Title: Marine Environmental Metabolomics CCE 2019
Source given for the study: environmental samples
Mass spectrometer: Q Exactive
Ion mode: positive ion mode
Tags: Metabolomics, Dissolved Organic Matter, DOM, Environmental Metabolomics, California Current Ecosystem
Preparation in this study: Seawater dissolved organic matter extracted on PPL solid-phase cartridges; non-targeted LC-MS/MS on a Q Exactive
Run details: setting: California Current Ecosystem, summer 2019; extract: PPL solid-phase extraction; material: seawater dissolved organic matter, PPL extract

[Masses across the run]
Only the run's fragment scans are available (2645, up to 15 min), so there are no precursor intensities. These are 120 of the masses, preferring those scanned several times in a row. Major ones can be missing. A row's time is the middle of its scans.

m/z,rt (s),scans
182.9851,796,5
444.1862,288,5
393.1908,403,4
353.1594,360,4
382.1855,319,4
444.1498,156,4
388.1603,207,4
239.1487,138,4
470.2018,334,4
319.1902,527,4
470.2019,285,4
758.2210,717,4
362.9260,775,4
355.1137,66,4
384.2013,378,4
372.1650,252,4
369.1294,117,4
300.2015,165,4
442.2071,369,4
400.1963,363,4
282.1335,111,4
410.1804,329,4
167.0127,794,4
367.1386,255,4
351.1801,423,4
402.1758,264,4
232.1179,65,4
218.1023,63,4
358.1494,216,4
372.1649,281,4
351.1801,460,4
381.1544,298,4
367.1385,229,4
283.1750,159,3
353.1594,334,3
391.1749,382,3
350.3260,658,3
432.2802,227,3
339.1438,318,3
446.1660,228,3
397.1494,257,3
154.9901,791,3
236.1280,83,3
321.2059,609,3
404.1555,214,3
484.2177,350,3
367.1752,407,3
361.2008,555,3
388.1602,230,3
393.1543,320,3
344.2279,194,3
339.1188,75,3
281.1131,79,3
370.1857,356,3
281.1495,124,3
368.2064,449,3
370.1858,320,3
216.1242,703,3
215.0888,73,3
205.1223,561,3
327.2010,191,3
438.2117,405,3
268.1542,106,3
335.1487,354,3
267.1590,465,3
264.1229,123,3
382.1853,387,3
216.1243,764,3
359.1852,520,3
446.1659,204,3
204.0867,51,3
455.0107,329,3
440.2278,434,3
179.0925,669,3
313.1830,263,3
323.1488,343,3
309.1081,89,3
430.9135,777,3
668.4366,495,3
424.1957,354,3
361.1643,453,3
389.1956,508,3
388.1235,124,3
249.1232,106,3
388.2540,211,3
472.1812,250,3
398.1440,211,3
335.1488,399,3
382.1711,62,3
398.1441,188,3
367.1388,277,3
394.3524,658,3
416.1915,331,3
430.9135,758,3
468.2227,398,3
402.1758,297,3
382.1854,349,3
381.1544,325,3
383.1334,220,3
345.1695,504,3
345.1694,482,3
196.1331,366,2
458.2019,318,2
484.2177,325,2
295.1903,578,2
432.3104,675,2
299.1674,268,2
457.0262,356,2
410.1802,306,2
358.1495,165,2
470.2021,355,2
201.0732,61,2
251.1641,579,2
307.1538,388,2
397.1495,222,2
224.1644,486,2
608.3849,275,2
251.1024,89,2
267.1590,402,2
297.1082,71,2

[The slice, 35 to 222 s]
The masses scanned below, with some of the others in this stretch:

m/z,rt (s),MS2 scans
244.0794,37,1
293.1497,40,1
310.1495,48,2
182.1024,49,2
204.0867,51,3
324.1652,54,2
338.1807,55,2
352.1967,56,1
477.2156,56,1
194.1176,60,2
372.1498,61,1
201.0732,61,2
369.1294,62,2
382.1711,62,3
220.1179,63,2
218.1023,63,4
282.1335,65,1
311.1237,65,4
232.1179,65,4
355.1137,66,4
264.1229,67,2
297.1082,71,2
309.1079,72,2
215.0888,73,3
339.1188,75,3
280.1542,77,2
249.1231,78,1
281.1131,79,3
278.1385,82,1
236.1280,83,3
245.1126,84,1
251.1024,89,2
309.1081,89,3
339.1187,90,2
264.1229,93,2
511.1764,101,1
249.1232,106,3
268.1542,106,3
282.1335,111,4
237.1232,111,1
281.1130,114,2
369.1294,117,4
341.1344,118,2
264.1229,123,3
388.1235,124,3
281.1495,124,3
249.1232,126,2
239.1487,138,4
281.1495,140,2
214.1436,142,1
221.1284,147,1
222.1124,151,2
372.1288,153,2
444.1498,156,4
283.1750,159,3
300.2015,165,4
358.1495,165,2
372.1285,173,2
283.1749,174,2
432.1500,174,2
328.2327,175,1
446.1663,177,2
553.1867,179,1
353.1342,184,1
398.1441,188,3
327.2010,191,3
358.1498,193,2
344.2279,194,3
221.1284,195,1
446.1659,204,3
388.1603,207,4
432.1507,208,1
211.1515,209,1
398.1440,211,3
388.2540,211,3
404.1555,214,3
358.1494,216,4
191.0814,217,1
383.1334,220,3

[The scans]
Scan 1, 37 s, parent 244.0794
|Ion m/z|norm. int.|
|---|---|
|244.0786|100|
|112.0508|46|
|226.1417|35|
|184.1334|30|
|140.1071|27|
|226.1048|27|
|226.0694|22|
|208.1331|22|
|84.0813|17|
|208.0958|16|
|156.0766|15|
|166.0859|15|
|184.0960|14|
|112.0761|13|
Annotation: The ion is C8H15NNaO6+. Another ion of the same compound would help confirm this.

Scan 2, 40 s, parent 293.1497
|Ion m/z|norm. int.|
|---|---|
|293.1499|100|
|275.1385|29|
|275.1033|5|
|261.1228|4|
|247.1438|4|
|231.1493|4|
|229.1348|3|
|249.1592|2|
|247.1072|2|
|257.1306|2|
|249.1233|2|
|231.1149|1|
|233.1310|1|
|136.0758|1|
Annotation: The ion is C15H21N2O4+.

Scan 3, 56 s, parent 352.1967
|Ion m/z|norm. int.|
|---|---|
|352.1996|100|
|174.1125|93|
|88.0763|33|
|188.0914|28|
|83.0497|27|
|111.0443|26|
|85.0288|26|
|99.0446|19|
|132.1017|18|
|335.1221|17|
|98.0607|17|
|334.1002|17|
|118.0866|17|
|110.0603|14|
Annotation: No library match. Formula: undetermined. Fragments with one fitting formula: 174.1125 C8H16NO3+, 118.0866 C5H12NO2+, 111.0443 C6H7O2+, 110.0603 C6H8NO+, 99.0446 C5H7O2+, 98.0607 C5H8NO+, 88.0763 C4H10NO+, 85.0288 C4H5O2+, 83.0497 C5H7O+.

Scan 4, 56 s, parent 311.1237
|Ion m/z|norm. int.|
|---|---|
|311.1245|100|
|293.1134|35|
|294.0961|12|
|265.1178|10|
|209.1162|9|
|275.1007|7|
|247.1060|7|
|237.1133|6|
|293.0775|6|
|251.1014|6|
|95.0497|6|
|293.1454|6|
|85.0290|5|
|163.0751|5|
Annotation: Ion C14H19N2O6+, likely [M+H]+ of C14H18N2O6; structure open.
Fragment ions: 311.1245 C14H19N2O6+ precursor; 293.1134 C14H17N2O5+ (loss of H2O); 237.1133 C13H17O4+ (loss of CH2N2O2); 163.0751 C10H11O2+ (loss of C4H8N2O4); 95.0497 C6H7O+; 85.0290 C4H5O2+

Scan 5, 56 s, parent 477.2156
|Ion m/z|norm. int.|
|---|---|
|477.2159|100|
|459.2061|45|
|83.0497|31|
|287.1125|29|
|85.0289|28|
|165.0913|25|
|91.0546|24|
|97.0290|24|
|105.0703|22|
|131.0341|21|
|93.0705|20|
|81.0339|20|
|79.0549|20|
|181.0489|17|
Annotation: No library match. Formula candidates: C22H37O9S+ 0.13. Precursor loses H2O to 459.2061. Fragments with one fitting formula: 131.0341 C5H7O4+, 105.0703 C8H9+, 97.0290 C5H5O2+, 93.0705 C7H9+, 91.0546 C7H7+, 85.0289 C4H5O2+, 83.0497 C5H7O+, 81.0339 C5H5O+, 79.0549 C6H7+. Commonly read as 91.0546 (benzyl or tropylium), though other structures fit.

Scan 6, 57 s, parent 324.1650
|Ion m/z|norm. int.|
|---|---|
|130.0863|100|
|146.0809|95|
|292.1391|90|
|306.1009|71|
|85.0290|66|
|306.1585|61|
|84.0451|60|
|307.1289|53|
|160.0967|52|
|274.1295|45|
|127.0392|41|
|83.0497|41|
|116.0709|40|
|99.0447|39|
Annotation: Ion C13H26NO8+, likely [M+H]+ of C13H25NO8; structure open.
Fragment ions: 292.1391 C12H22NO7+ (loss of CH4O); 274.1295 C12H20NO6+; 160.0967 C7H14NO3+ (loss of C6H12O5); 146.0809 C6H12NO3+ (loss of C7H14O5); 130.0863 C6H12NO2+ (loss of C7H14O6); 127.0392 C6H7O3+; 116.0709 C5H10NO2+; 99.0447 C5H7O2+; 85.0290 C4H5O2+; 84.0451 C4H6NO+; 83.0497 C5H7O+

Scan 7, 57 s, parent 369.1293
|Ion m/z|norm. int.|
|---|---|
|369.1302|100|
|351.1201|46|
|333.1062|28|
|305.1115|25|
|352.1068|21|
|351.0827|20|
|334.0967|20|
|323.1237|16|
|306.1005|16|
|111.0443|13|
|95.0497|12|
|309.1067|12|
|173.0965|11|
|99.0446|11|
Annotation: Ion formula probably C17H25N2O3S2+. A better scan would help confirm this.
Fragment ions: 369.1302 C17H25N2O3S2+ precursor; 351.1201 C17H23N2O2S2+ (loss of H2O); 111.0443 C6H7O2+; 99.0446 C5H7O2+; 95.0497 C6H7O+
Chance of each structure for C17H24N2O3S2 [M+H]+: CCCCc1cc2c(CC(O)(C(=O)O)C(N)CSC)nccc2s1, p=15%; something else, p=85%

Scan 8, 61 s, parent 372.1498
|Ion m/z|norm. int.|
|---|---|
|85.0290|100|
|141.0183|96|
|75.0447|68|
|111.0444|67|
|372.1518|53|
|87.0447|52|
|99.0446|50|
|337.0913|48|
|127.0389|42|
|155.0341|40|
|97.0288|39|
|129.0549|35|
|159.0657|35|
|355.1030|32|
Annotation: Tentatively COC1OC(C(=O)O)C(OC2OC(C)C(O)C(O)C2O)C(O)C1O or a related isomer (C13H22O11, [M+NH4]+). Class: Organooxygen compounds.
Fragment ions: 372.1518 C13H26NO11+ precursor; 159.0657 C7H11O4+; 155.0341 C7H7O4+; 141.0183 C6H5O4+; 129.0549 C6H9O3+; 127.0389 C6H7O3+; 111.0444 C6H7O2+; 99.0446 C5H7O2+; 97.0288 C5H5O2+; 87.0447 C4H7O2+; 85.0290 C4H5O2+; 75.0447 C3H7O2+

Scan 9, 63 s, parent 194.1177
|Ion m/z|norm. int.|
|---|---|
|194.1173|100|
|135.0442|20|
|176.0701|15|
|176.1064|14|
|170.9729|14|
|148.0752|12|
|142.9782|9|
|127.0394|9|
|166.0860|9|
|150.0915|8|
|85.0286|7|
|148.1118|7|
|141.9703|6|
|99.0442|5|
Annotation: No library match. Formula: undetermined. Precursor loses C2H4 to 166.0860, CH2O2 to 148.1118, C2H6O to 148.0752, C3H9N to 135.0442. Fragments with one fitting formula: 150.0915 C9H12NO+, 99.0442 C5H7O2+, 85.0286 C4H5O2+.

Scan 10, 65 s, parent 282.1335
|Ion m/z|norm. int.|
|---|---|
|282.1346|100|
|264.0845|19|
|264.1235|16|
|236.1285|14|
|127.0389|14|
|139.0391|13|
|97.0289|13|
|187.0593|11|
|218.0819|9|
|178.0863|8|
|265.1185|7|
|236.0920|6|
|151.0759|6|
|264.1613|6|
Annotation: Ion C14H20NO5+, likely [M+H]+ of C14H19NO5; structure open.
Fragment ions: 282.1346 C14H20NO5+ precursor; 264.1235 C14H18NO4+ (loss of H2O); 236.1285 C13H18NO3+ (loss of CH2O2); 236.0920 C12H14NO4+ (loss of C2H6O); 218.0819 C12H12NO3+; 178.0863 C10H12NO2+ (loss of C4H8O3); 151.0759 C9H11O2+ (loss of C5H9NO3); 139.0391 C7H7O3+ (loss of C7H13NO2); 127.0389 C6H7O3+ (loss of C8H13NO2); 97.0289 C5H5O2+ (loss of C9H15NO3)
Chance of each structure for C14H19NO5 [M+H]+: CC(=O)CC(C)NC(Cc1ccc(O)c(O)c1)C(=O)O, p=10%; something else, p=90%

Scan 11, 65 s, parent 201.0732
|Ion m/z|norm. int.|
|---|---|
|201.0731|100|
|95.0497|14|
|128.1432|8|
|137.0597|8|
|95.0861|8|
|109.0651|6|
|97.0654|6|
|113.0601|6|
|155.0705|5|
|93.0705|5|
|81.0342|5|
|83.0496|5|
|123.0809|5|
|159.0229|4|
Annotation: Ion formula probably C7H14NaO5+.
Fragment ions: 201.0731 C7H14NaO5+ precursor; 113.0601 C6H9O2+; 109.0651 C7H9O+; 97.0654 C6H9O+; 95.0497 C6H7O+; 93.0705 C7H9+; 83.0496 C5H7O+; 81.0342 C5H5O+

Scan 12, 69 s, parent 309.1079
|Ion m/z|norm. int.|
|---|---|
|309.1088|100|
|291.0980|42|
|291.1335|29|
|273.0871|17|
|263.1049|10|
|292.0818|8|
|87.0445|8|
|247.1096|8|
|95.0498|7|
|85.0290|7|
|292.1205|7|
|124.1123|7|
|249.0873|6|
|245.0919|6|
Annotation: Ion C14H17N2O6+, likely [M+H]+ of C14H16N2O6; structure open.
Fragment ions: 309.1088 C14H17N2O6+ precursor; 292.0818 C14H14NO6+ (loss of NH3); 291.0980 C14H15N2O5+ (loss of H2O); 273.0871 C14H13N2O4+ (loss of 2 H2O); 249.0873 C12H13N2O4+ (loss of C2H4O2); 245.0919 C13H13N2O3+ (loss of CH2O2 + H2O); 124.1123 C8H14N+ (loss of C6H3NO6); 95.0498 C6H7O+; 87.0445 C4H7O2+; 85.0290 C4H5O2+

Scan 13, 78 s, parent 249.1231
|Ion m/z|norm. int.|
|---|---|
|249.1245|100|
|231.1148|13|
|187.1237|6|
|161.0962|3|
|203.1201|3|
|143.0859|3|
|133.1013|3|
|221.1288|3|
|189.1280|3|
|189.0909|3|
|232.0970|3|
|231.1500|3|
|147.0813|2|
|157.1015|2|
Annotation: Ion formula probably C13H17N2O3+.
Fragment ions: 249.1245 C13H17N2O3+ precursor; 232.0970 C13H14NO3+ (loss of NH3); 221.1288 C12H17N2O2+ (loss of CO); 189.0909 C12H13O2+ (loss of CH4N2O); 187.1237 C12H15N2+ (loss of CH2O3); 147.0813 C10H11O+ (loss of C3H6N2O2); 143.0859 C11H11+ (loss of C2H6N2O3)

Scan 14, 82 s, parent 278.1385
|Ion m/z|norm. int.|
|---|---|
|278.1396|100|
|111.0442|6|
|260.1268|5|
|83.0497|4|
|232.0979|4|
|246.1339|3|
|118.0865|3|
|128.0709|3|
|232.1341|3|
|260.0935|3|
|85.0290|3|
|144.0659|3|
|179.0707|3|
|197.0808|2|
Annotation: The ion is C15H20NO4+.
Fragment ions: 278.1396 C15H20NO4+ precursor; 232.1341 C14H18NO2+ (loss of CH2O2); 232.0979 C13H14NO3+ (loss of C2H6O); 197.0808 C10H13O4+ (loss of C5H7N); 179.0707 C10H11O3+ (loss of C5H9NO); 144.0659 C6H10NO3+ (loss of C9H10O); 128.0709 C6H10NO2+ (loss of C9H10O2); 118.0865 C5H12NO2+ (loss of C10H8O2); 111.0442 C6H7O2+ (loss of C9H13NO2); 85.0290 C4H5O2+ (loss of C11H15NO2); 83.0497 C5H7O+ (loss of C10H13NO3)

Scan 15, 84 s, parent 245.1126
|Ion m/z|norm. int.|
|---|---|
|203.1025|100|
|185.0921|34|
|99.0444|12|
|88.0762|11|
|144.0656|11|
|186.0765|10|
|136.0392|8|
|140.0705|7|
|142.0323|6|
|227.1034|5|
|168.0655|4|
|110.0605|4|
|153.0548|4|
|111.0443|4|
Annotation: The ion is C10H17N2O5+. Class: Carboxylic acids and derivatives.
Fragment ions: 227.1034 C10H15N2O4+ (loss of H2O); 203.1025 C8H15N2O4+ (loss of C2H2O); 186.0765 C8H12NO4+ (loss of C2H5NO); 185.0921 C8H13N2O3+ (loss of C2H4O2); 168.0655 C8H10NO3+ (loss of C2H7NO2); 144.0656 C6H10NO3+ (loss of C4H7NO2); 140.0705 C7H10NO2+ (loss of C3H7NO3); 136.0392 C7H6NO2+; 99.0444 C5H7O2+ (loss of C5H10N2O3); 88.0762 C4H10NO+ (loss of C6H7NO4)

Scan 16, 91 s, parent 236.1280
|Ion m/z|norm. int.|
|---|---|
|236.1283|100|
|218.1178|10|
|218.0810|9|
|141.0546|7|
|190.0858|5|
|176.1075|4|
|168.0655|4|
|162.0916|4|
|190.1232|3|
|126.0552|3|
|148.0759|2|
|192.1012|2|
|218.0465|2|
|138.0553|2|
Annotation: The ion is C13H18NO3+.
Fragment ions: 236.1283 C13H18NO3+ precursor; 218.1178 C13H16NO2+ (loss of H2O); 190.1232 C12H16NO+ (loss of CH2O2); 190.0858 C11H12NO2+ (loss of C2H6O); 176.1075 C11H14NO+ (loss of C2H4O2); 168.0655 C8H10NO3+ (loss of C5H8); 162.0916 C10H12NO+ (loss of C3H6O2); 148.0759 C9H10NO+ (loss of C4H8O2); 141.0546 C7H9O3+ (loss of C6H9N); 138.0553 C7H8NO2+ (loss of C6H10O); 126.0552 C6H8NO2+ (loss of C7H10O)

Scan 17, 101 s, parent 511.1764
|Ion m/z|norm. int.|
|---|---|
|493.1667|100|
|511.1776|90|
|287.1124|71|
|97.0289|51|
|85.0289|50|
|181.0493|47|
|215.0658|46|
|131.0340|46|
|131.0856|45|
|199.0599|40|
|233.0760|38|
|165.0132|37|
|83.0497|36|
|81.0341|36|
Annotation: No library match. Formula: undetermined. Precursor loses H2O to 493.1667. Fragments with one fitting formula: 131.0856 C10H11+, 131.0340 C5H7O4+, 97.0289 C5H5O2+, 85.0289 C4H5O2+, 83.0497 C5H7O+, 81.0341 C5H5O+.

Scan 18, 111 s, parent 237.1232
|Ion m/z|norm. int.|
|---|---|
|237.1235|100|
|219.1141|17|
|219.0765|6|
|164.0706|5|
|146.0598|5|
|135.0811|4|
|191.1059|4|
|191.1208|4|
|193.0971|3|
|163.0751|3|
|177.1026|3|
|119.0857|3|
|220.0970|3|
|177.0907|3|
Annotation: The ion is C12H17N2O3+.
Fragment ions: 237.1235 C12H17N2O3+ precursor; 220.0970 C12H14NO3+ (loss of NH3); 219.1141 C12H15N2O2+ (loss of H2O); 193.0971 C10H13N2O2+ (loss of C2H4O); 177.1026 C10H13N2O+ (loss of C2H4O2); 177.0907 C11H13O2+ (loss of CH4N2O); 164.0706 C9H10NO2+ (loss of C3H7NO); 163.0751 C10H11O2+ (loss of C2H6N2O); 146.0598 C9H8NO+ (loss of C3H9NO2); 119.0857 C9H11+ (loss of C3H6N2O3)

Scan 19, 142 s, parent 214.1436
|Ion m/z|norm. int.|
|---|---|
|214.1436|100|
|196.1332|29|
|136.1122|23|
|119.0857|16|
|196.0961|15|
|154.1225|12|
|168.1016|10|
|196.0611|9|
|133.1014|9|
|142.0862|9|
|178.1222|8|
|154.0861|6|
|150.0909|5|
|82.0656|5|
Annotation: The ion is C11H20NO3+.
Fragment ions: 214.1436 C11H20NO3+ precursor; 196.1332 C11H18NO2+ (loss of H2O); 178.1222 C11H16NO+ (loss of 2 H2O); 168.1016 C9H14NO2+ (loss of C2H6O); 154.1225 C9H16NO+ (loss of C2H4O2); 154.0861 C8H12NO2+ (loss of C3H8O); 150.0909 C9H12NO+; 142.0862 C7H12NO2+ (loss of C4H8O); 136.1122 C9H14N+ (loss of C2H6O3); 119.0857 C9H11+; 82.0656 C5H8N+ (loss of C6H12O3)

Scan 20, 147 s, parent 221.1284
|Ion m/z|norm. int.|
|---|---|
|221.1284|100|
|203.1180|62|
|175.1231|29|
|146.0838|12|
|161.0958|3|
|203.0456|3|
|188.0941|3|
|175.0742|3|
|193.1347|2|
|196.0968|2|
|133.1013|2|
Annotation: The ion is C12H17N2O2+.
Fragment ions: 221.1284 C12H17N2O2+ precursor; 203.1180 C12H15N2O+ (loss of H2O); 175.1231 C11H15N2+ (loss of CH2O2); 146.0838 C9H10N2+•

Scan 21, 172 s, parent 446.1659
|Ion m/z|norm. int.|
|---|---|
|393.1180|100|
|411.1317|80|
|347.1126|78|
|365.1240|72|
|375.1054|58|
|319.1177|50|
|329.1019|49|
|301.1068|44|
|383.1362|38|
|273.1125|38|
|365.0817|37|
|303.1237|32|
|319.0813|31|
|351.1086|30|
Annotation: Ion C19H28NO11+, likely [M+NH4]+ of C19H24O11; structure open.
Fragment ions: 393.1180 C19H21O9+ (loss of 2 H2O + NH3); 365.1240 C18H21O8+; 351.1086 C17H19O8+; 347.1126 C18H19O7+; 329.1019 C18H17O6+; 319.1177 C17H19O6+; 319.0813 C16H15O7+; 303.1237 C17H19O5+; 301.1068 C17H17O5+; 273.1125 C16H17O4+

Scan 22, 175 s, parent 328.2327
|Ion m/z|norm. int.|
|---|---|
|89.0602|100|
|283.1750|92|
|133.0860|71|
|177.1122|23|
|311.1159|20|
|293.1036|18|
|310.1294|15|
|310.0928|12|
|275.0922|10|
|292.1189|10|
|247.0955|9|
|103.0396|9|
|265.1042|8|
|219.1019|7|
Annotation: Ion C14H34NO7+, likely [M+NH4]+ of C14H30O7; structure open. Class: Organooxygen compounds.
Fragment ions: 283.1750 C12H27O7+ (loss of C2H7N); 177.1122 C8H17O4+; 103.0396 C4H7O3+; 89.0602 C4H9O2+

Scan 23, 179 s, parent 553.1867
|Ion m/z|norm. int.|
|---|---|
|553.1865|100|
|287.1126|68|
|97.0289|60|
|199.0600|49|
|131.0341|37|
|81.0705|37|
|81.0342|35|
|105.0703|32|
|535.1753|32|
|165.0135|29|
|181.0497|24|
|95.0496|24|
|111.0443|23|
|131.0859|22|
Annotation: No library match. Formula candidates: C21H33N2O15+ 0.68; C33H29O8+ 0.31. If right, neutral C21H32N2O15, [M+H]+. Assuming C21H33N2O15+: fragment formulas: 287.1126 C13H19O7+, 199.0600 C9H11O5+, 181.0497 C9H9O4+, 131.0859 C10H11+, 131.0341 C5H7O4+, 111.0443 C6H7O2+, 105.0703 C8H9+, 97.0289 C5H5O2+, 95.0496 C6H7O+, 81.0705 C6H9+, 81.0342 C5H5O+.

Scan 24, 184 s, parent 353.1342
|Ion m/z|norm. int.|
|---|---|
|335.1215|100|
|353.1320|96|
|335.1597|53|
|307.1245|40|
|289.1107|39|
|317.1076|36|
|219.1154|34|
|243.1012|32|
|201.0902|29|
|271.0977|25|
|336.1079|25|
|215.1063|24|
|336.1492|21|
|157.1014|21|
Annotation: Ion formula probably C16H21N2O7+.

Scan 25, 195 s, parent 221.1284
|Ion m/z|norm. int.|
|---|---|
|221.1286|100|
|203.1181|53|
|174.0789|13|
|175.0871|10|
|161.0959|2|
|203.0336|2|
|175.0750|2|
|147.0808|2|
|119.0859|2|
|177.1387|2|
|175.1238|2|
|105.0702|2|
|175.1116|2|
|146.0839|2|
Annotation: Ion C12H17N2O2+, likely [M+H]+ of C12H16N2O2; structure open.
Fragment ions: 221.1286 C12H17N2O2+ precursor; 203.1181 C12H15N2O+ (loss of H2O); 175.0871 C10H11N2O+ (loss of C2H6O); 175.0750 C11H11O2+ (loss of CH6N2); 174.0789 C10H10N2O+•; 147.0808 C10H11O+ (loss of C2H6N2O)

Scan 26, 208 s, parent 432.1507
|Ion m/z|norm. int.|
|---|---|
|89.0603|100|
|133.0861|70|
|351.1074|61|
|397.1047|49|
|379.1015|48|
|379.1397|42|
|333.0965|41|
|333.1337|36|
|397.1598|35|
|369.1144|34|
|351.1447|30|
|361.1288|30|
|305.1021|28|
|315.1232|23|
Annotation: Ion C18H26NO11+, likely [M+NH4]+ of C18H22O11; structure open.
Fragment ions: 351.1074 C17H19O8+; 305.1021 C16H17O6+; 89.0603 C4H9O2+

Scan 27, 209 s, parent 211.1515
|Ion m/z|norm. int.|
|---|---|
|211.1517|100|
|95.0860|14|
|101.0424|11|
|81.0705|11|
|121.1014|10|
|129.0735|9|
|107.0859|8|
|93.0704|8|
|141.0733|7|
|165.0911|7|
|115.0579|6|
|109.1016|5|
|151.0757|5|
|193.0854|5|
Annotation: The ion is C13H23S+.
Fragment ions: 211.1517 C13H23S+ precursor; 141.0733 C8H13S+ (loss of C5H10); 129.0735 C7H13S+ (loss of C6H10); 115.0579 C6H11S+ (loss of C7H12); 109.1016 C8H13+ (loss of C5H10S); 107.0859 C8H11+ (loss of C5H12S); 101.0424 C5H9S+ (loss of C8H14); 95.0860 C7H11+ (loss of C6H12S); 93.0704 C7H9+ (loss of C6H14S); 81.0705 C6H9+ (loss of C7H14S)

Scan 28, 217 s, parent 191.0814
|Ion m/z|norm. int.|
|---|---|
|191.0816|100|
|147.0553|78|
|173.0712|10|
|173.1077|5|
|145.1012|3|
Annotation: The ion is C10H11N2O2+.
Fragment ions: 191.0816 C10H11N2O2+ precursor; 173.0712 C10H9N2O+ (loss of H2O); 147.0553 C8H7N2O+ (loss of C2H4O)

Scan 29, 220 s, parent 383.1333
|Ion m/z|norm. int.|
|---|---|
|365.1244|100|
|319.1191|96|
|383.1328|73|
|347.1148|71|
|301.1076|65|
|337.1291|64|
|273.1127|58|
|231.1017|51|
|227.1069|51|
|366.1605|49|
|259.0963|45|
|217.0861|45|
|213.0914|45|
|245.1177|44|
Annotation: The ion is C18H23O9+.
Fragment ions: 383.1328 C18H23O9+ precursor; 365.1244 C18H21O8+ (loss of H2O); 337.1291 C17H21O7+ (loss of CH2O2); 319.1191 C17H19O6+ (loss of CH2O2 + H2O); 301.1076 C17H17O5+; 273.1127 C16H17O4+ (loss of C2H6O5); 259.0963 C15H15O4+ (loss of C3H8O5); 245.1177 C15H17O3+ (loss of C3H6O6); 231.1017 C14H15O3+ (loss of C4H8O6); 227.1069 C15H15O2+ (loss of C3H8O7); 217.0861 C13H13O3+ (loss of C5H10O6); 213.0914 C14H13O2+ (loss of C4H10O7)

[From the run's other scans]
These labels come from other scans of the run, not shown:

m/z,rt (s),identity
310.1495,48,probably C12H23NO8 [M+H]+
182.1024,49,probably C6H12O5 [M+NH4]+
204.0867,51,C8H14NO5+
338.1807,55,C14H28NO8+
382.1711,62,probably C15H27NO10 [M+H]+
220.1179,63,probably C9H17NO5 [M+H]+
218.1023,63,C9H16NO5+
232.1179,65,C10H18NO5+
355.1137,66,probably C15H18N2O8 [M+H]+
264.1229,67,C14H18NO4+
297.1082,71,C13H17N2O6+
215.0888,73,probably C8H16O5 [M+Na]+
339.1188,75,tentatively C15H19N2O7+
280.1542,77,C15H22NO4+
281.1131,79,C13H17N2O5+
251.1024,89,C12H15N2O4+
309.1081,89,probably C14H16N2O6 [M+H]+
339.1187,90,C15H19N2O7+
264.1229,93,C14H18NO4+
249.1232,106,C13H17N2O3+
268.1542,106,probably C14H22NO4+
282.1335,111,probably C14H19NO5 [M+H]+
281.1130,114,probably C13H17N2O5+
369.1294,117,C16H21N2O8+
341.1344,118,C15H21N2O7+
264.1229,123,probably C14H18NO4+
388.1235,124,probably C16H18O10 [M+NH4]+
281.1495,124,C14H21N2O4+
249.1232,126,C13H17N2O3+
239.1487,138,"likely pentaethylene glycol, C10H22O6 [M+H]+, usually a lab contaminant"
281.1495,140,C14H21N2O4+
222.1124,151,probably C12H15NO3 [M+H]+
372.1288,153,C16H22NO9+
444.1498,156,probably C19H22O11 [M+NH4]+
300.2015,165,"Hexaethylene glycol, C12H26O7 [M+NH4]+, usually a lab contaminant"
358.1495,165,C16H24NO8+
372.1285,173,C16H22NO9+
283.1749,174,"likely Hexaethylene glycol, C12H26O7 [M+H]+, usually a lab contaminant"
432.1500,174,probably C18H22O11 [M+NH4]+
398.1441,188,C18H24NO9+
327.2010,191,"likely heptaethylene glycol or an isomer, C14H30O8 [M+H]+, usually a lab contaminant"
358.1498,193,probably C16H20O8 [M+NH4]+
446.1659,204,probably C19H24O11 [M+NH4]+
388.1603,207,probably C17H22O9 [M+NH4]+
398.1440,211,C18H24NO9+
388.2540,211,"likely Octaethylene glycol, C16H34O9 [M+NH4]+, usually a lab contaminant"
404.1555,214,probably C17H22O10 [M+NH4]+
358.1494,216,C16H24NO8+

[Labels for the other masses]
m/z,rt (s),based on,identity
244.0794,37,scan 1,probably C8H15NNaO6+
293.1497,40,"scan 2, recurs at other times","probably C15H21N2O4+ (perhaps background, or a peak's tail)"
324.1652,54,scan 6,probably C13H25NO8 [M+H]+
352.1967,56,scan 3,unknown
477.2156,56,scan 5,unknown
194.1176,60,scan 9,unknown
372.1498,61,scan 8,"tentatively COC1OC(C(=O)O)C(OC2OC(C)C(O)C(O)C2O)C(O)C1O or an isomer, C13H22O11 [M+NH4]+"
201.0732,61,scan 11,tentatively C7H14NaO5+
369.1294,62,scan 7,tentatively C17H25N2O3S2+
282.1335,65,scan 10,probably C14H19NO5 [M+H]+
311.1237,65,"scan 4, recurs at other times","probably C14H18N2O6 [M+H]+ (perhaps background, or a peak's tail)"
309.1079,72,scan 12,probably C14H16N2O6 [M+H]+
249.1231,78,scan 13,tentatively C13H17N2O3+
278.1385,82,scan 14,C15H20NO4+
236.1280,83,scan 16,C13H18NO3+
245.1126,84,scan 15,C10H17N2O5+
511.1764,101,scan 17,unknown
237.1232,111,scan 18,C12H17N2O3+
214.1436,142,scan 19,C11H20NO3+
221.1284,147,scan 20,C12H17N2O2+
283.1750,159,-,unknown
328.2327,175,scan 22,probably C14H30O7 [M+NH4]+
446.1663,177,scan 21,probably C19H24O11 [M+NH4]+
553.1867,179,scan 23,unknown
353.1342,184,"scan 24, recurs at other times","tentatively C16H21N2O7+ (perhaps background, or a peak's tail)"
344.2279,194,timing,"probably [M+NH4]+ of the molecule that gives 327.2010 (likely heptaethylene glycol or an isomer), usually a lab contaminant"
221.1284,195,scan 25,probably C12H16N2O2 [M+H]+
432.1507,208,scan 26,probably C18H22O11 [M+NH4]+
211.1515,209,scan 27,C13H23S+
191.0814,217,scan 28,C10H11N2O2+
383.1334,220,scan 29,C18H23O9+

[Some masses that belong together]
- At 191 s, 2 masses probably come from one molecule, likely heptaethylene glycol or an isomer (C14H30O8), usually a lab contaminant: 327.2010 [M+H]+ and 344.2279 [M+NH4]+.